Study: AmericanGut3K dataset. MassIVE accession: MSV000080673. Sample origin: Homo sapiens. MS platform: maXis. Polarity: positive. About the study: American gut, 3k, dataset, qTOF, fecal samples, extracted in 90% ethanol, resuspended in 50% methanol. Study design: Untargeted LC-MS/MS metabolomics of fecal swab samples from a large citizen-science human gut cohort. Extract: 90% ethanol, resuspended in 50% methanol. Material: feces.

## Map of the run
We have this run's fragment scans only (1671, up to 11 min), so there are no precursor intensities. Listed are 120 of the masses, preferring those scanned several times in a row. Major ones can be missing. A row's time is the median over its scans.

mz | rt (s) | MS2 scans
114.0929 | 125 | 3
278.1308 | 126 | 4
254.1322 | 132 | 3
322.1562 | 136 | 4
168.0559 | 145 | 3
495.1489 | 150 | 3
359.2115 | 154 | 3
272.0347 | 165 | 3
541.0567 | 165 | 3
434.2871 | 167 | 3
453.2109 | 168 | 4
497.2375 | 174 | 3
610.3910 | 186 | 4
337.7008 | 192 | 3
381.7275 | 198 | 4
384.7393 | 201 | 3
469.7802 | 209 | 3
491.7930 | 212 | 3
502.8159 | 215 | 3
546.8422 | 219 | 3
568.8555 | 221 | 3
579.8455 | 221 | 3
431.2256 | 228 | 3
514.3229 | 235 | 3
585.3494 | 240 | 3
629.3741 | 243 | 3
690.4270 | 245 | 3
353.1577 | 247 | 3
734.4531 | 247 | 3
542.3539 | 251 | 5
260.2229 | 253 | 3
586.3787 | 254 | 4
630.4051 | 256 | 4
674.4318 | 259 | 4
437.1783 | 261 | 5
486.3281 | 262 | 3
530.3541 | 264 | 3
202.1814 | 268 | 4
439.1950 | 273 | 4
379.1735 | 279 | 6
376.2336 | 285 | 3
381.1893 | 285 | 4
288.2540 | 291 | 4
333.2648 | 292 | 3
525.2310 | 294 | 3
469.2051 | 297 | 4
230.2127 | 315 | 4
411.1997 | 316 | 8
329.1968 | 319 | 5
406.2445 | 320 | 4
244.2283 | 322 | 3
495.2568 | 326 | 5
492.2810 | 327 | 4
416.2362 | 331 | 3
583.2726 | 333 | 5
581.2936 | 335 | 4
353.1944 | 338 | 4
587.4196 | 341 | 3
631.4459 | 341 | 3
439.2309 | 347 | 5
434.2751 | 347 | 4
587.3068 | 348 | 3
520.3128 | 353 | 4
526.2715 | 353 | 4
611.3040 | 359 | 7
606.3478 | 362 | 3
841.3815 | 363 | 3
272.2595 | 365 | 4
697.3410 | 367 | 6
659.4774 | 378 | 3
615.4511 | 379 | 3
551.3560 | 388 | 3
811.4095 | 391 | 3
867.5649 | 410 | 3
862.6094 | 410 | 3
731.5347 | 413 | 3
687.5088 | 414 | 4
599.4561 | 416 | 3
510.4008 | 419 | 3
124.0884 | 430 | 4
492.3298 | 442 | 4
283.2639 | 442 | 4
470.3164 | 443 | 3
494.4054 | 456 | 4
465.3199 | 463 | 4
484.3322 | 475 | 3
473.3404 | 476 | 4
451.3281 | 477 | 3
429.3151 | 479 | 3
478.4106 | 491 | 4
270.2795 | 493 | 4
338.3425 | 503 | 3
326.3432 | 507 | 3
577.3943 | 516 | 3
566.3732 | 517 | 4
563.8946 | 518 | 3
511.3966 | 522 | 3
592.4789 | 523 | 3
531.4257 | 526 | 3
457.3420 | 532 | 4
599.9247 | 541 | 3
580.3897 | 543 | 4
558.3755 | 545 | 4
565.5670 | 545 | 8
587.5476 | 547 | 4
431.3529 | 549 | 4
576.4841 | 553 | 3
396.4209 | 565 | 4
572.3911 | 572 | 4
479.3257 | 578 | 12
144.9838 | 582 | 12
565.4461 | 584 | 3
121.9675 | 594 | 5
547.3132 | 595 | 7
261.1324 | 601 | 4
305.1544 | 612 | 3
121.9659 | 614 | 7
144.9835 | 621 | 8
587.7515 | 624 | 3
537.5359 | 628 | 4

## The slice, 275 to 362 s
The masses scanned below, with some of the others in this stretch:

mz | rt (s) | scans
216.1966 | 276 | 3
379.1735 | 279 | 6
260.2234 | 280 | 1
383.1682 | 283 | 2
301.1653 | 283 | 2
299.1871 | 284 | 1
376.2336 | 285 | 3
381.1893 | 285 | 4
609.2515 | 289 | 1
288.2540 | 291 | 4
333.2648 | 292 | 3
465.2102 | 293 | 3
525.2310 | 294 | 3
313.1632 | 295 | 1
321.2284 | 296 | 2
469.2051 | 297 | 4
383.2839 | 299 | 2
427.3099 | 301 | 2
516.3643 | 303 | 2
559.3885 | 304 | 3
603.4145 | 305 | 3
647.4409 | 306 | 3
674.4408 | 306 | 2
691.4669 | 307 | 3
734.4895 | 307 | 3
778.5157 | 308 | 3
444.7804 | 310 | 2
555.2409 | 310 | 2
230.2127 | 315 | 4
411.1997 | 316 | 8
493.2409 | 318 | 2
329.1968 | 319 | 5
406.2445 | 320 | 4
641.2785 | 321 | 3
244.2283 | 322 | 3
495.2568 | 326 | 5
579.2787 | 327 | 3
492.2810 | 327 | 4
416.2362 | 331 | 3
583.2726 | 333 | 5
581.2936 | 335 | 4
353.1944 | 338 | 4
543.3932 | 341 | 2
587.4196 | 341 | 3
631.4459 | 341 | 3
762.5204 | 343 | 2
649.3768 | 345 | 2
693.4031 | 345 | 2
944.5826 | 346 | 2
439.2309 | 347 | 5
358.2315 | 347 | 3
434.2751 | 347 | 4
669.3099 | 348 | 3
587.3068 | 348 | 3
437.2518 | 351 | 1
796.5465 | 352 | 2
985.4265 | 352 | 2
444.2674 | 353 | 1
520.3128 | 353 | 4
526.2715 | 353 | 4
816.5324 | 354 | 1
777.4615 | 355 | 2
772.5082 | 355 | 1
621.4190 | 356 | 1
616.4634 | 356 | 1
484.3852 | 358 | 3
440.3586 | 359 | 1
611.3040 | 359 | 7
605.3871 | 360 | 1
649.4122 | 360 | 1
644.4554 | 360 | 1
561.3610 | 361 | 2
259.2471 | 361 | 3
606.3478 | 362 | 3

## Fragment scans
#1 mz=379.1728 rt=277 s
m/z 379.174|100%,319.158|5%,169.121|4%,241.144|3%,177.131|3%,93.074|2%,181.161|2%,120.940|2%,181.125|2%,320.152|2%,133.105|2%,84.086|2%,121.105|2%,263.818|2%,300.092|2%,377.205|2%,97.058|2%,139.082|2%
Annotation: Composition C18H28NaO7+; not identified further. This scan alone may not settle the call.

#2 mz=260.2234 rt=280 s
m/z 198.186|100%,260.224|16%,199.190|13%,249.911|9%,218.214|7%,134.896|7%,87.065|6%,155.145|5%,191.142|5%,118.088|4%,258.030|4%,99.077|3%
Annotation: Ion formula probably C14H30NO3+. This scan alone may not settle the call.

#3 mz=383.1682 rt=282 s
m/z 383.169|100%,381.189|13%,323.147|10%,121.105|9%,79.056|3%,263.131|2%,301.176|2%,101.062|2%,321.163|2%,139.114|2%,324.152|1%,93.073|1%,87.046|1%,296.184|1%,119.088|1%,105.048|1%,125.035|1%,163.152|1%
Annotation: Ion formula probably C17H28NaO8+. This scan alone may not settle the call.

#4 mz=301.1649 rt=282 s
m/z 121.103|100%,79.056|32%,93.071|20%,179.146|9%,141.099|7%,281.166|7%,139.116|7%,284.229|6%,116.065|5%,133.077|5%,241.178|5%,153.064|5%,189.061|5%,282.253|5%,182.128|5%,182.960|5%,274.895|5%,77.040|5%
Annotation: Ion formula probably C15H25O6+. This scan alone may not settle the call. Some main peaks are unassigned, so the spectrum may be mixed.

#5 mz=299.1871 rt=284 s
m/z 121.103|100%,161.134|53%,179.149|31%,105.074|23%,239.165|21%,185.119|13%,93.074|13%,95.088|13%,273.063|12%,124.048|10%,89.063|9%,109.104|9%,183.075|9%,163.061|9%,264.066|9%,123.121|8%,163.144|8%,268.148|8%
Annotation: Composition C16H27O5+; not identified further. This scan alone may not settle the call.

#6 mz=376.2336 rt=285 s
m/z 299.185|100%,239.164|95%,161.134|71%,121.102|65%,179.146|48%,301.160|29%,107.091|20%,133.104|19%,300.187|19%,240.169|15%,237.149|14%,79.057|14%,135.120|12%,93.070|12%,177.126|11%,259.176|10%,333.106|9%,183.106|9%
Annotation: Composition C18H34NO7+; not identified further. This scan alone may not settle the call.

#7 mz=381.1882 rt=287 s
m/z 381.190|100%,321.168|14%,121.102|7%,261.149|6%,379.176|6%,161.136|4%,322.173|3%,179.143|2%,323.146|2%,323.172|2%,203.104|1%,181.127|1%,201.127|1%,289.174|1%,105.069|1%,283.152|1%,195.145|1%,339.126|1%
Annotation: Ion formula probably C18H30NaO7+. Confidence 0.77.
Annotated peaks:
105.069 C8H9+
121.102 C9H13+
179.143 C12H19O+
201.127 C14H17O+
203.104 C11H16NaO2+
261.149 C16H21O3+
323.146 C15H24NaO6+ loss of C3H6O
381.190 precursor

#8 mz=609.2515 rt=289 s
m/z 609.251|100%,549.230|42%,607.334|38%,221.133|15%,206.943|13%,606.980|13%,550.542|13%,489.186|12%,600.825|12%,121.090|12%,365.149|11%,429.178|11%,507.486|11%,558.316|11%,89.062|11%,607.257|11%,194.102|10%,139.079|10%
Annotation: Ion formula probably C28H42NaO13+. This scan alone may not settle the call.

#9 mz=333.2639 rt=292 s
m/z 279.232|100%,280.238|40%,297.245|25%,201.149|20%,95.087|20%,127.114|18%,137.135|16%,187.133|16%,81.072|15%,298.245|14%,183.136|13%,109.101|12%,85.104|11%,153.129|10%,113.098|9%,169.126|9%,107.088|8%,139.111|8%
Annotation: Ion C18H37O5+, likely [M+H]+ of C18H36O5; structure open. This scan alone may not settle the call. Confidence 0.73.
Annotated peaks:
109.101 C8H13+
139.111 C9H15O+
187.133 C10H19O3+
201.149 C11H21O3+
279.232 C18H31O2+ loss of 3 H2O

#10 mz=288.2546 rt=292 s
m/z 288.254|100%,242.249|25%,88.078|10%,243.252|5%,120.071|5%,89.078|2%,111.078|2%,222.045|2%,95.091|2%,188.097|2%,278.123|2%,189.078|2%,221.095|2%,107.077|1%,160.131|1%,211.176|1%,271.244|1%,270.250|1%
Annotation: Ion C16H34NO3+, likely [M+H]+ of C16H33NO3; structure open. This scan alone may not settle the call. Confidence 0.78.
Annotated peaks:
242.249 C15H32NO+ loss of CH2O2
288.254 precursor

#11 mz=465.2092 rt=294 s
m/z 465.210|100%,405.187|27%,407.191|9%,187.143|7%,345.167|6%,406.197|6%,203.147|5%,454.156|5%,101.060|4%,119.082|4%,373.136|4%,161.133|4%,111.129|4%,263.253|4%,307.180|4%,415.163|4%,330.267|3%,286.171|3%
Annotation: Ion formula probably C22H34NaO9+. This scan alone may not settle the call.

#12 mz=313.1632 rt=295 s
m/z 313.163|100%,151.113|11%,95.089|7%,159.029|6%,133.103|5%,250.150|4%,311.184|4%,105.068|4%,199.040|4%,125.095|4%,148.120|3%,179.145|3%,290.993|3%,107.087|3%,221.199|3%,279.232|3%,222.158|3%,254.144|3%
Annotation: Ion formula probably C14H26NaO6+. This scan alone may not settle the call.

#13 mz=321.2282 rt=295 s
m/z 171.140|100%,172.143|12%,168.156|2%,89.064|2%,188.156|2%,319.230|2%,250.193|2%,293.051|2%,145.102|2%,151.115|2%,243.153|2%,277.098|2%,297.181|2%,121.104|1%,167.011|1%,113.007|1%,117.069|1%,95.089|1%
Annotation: Composition C16H33O6+; not identified further. This scan alone may not settle the call.

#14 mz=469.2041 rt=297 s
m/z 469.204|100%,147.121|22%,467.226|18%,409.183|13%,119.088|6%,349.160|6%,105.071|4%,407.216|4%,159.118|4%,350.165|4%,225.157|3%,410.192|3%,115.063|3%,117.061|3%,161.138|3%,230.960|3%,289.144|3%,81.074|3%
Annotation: Ion formula probably C21H34NaO10+. This scan alone may not settle the call.

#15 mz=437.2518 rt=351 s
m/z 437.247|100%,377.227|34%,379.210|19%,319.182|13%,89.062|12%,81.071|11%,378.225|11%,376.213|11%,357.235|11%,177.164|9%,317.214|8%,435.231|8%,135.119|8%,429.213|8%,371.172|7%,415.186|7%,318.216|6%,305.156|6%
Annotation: Ion formula probably C22H38NaO7+. This ion alone may not settle the call.

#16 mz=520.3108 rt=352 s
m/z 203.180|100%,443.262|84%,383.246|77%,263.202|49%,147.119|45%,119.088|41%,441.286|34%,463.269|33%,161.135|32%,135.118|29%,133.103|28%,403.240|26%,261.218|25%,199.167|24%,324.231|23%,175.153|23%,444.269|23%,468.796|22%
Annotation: Ion formula probably C25H46NO10+. This scan alone may not settle the call.

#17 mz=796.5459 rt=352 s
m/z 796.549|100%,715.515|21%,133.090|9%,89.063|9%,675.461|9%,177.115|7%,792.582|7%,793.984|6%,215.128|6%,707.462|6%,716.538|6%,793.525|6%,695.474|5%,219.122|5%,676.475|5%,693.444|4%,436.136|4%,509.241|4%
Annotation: Ion formula probably C42H80NNaO9P+. This ion alone may not settle the call.

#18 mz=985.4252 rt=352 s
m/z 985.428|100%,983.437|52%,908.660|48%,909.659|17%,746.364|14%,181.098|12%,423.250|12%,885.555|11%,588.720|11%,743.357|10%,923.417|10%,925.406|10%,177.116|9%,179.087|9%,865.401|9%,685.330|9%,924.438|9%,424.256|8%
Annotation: Precursor loses C2H4O2 to 925.406. Formula: undetermined. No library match.

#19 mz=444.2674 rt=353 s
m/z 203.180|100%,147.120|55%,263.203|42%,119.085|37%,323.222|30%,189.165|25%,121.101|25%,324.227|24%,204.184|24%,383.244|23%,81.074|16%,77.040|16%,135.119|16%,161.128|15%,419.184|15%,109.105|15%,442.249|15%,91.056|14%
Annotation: Low-mass fragments fit 121.101 C9H13+, 119.085 C9H11+. Formula: undetermined. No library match.

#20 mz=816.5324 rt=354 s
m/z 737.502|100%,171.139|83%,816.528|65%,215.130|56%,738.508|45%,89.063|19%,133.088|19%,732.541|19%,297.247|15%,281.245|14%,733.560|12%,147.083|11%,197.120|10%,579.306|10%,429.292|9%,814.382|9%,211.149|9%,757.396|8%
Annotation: Composition C39H78NO16+; not identified further. This scan alone may not settle the call. Confidence 0.91.
Annotated peaks:
197.120 C14H15N+•
215.130 C14H17NO+•
737.502 C38H73O13+ loss of CH5NO3

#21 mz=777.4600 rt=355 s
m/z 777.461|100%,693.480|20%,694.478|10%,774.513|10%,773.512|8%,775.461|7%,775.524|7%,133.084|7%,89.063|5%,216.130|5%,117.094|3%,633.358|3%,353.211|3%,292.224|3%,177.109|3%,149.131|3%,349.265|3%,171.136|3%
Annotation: Ion formula probably C37H70NaO15+. This ion alone may not settle the call.

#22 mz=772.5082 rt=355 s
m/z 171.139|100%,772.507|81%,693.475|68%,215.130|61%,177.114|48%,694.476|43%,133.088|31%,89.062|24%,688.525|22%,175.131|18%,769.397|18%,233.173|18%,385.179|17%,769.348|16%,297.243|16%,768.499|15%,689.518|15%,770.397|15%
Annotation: Ion formula probably C37H74NO15+. This scan alone may not settle the call. Confidence 0.75.
Annotated peaks:
215.130 C14H17NO+•
233.173 C12H25O4+
297.243 C18H33O3+
385.179 C26H25O3+
693.475 C36H69O12+ loss of CH5NO3
694.476 C35H68NO12+ loss of C2H6O3
772.507 precursor

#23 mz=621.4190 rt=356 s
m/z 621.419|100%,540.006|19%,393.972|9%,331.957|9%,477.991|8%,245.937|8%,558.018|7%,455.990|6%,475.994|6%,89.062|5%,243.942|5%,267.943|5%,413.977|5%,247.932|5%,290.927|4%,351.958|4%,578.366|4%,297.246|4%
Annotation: Ion formula probably C30H62NaO11+. This ion alone may not settle the call.

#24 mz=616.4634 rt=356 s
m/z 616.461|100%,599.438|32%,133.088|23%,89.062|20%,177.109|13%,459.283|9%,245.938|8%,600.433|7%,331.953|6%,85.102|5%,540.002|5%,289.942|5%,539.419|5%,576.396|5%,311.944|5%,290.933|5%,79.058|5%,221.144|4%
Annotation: Ion formula probably C30H66NO11+.

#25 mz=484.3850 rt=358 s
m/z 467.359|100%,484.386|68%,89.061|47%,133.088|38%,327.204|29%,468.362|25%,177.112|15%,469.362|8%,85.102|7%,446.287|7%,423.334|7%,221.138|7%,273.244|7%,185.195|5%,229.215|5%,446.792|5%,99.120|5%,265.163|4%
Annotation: Ion formula probably C24H54NO8+. This scan alone may not settle the call. Confidence 0.68.
Annotated peaks:
221.138 C10H21O5+
229.215 C14H29O2+
467.359 C24H51O8+ loss of NH3
484.386 precursor

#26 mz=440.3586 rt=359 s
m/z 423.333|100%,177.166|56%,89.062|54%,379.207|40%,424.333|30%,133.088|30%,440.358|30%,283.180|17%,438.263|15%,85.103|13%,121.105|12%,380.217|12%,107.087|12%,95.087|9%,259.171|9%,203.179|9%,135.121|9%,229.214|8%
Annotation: Ion formula probably C22H50NO7+. This scan alone may not settle the call.

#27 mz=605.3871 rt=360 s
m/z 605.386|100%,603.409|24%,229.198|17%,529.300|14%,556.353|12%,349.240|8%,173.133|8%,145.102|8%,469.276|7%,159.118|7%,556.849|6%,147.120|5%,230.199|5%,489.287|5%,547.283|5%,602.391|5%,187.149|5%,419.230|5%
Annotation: Composition C29H58NaO11+; not identified further. This ion alone may not settle the call.

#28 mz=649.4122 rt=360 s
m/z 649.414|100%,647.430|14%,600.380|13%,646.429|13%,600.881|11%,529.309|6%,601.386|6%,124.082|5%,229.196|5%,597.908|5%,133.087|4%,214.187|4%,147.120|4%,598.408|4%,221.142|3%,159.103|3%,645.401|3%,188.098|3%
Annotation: Ion formula probably C31H62NaO12+. This ion alone may not settle the call.

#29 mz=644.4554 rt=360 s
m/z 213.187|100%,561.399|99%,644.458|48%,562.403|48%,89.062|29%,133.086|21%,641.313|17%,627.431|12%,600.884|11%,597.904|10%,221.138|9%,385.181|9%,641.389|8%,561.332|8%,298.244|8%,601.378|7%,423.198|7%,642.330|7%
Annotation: Ion C31H66NO12+, likely [M+NH4]+ of C31H62O12; structure open. This scan alone may not settle the call. Confidence 0.89.
Possible structures for C31H62O12 [M+NH4]+ (probability):
CCCCCCCCCCC(=O)OCCOCCOCCOCCOCCOCCOCCOCCOCCOCCO (in silico) (15%)
none of these (85%)
Annotated peaks:
221.138 C10H21O5+
561.399 C30H57O9+
627.431 C31H63O12+ loss of NH3
644.458 precursor

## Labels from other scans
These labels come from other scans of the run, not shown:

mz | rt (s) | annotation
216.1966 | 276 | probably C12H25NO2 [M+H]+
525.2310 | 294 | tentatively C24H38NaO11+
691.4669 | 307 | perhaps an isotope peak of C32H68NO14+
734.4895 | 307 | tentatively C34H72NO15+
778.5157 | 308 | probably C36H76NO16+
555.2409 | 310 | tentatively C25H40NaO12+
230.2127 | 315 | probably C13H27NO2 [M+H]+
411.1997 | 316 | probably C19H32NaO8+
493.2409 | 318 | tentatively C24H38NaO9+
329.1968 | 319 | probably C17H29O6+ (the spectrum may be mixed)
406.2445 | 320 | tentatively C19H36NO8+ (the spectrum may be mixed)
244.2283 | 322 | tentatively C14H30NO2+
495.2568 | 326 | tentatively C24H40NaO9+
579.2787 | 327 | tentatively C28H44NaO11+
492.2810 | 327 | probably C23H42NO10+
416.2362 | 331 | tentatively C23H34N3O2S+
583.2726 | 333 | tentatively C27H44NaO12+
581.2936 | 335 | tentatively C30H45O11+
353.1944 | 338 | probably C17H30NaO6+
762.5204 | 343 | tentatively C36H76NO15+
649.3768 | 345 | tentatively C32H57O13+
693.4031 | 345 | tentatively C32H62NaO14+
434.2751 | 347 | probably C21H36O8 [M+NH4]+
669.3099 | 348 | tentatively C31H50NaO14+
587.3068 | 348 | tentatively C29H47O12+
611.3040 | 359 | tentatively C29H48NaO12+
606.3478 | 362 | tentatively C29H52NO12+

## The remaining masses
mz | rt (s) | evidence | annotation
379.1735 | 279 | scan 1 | probably C18H28NaO7+
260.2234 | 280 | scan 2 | tentatively C14H30NO3+
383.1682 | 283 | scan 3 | tentatively C17H28NaO8+
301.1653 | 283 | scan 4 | tentatively C15H25O6+ (the spectrum may be mixed)
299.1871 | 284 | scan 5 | probably C16H27O5+
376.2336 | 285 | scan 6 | probably C18H34NO7+
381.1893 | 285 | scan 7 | tentatively C18H30NaO7+
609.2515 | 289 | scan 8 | tentatively C28H42NaO13+
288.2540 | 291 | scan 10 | probably C16H33NO3 [M+H]+
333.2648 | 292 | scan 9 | probably C18H36O5 [M+H]+
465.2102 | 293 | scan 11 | tentatively C22H34NaO9+
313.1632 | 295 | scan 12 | tentatively C14H26NaO6+
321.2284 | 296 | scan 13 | probably C16H33O6+
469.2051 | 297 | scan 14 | tentatively C21H34NaO10+
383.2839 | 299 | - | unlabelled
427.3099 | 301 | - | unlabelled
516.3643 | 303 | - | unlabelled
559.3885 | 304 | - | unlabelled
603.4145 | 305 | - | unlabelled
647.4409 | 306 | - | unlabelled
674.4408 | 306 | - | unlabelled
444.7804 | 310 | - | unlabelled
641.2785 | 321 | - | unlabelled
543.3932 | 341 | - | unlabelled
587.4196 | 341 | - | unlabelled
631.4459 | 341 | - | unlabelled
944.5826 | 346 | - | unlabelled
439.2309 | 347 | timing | probably [M+Na]+ of the molecule that gives 434.2751 (C21H36O8)
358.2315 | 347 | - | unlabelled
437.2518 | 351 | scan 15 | tentatively C22H38NaO7+
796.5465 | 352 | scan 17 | tentatively C42H80NNaO9P+
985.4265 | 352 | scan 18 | unlabelled
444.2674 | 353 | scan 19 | unlabelled
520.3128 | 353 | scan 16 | tentatively C25H46NO10+
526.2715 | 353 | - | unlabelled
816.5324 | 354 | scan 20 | probably C39H78NO16+
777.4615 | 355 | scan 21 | tentatively C37H70NaO15+
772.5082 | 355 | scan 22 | tentatively C37H74NO15+
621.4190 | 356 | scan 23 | tentatively C30H62NaO11+
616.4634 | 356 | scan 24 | tentatively C30H66NO11+
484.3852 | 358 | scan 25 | tentatively C24H54NO8+
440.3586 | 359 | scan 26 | tentatively C22H50NO7+
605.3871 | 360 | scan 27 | probably C29H58NaO11+, in a PEG-type series, so probably a contaminant
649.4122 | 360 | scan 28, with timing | probably [M+Na]+ of the molecule that gives 644.4554 (C31H62O12)
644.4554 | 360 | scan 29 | probably C31H62O12 [M+NH4]+
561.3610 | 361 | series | probably a PEG-type polymer or detergent, one of a series 44.026 Da apart in neutral mass
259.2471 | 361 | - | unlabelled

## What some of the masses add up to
- At 347 s, 2 masses probably come from one molecule, C21H36O8: 434.2751 [M+NH4]+ and 439.2309 [M+Na]+.
- At 360 s, 2 masses probably come from one molecule, C31H62O12: 644.4554 [M+NH4]+ and 649.4122 [M+Na]+.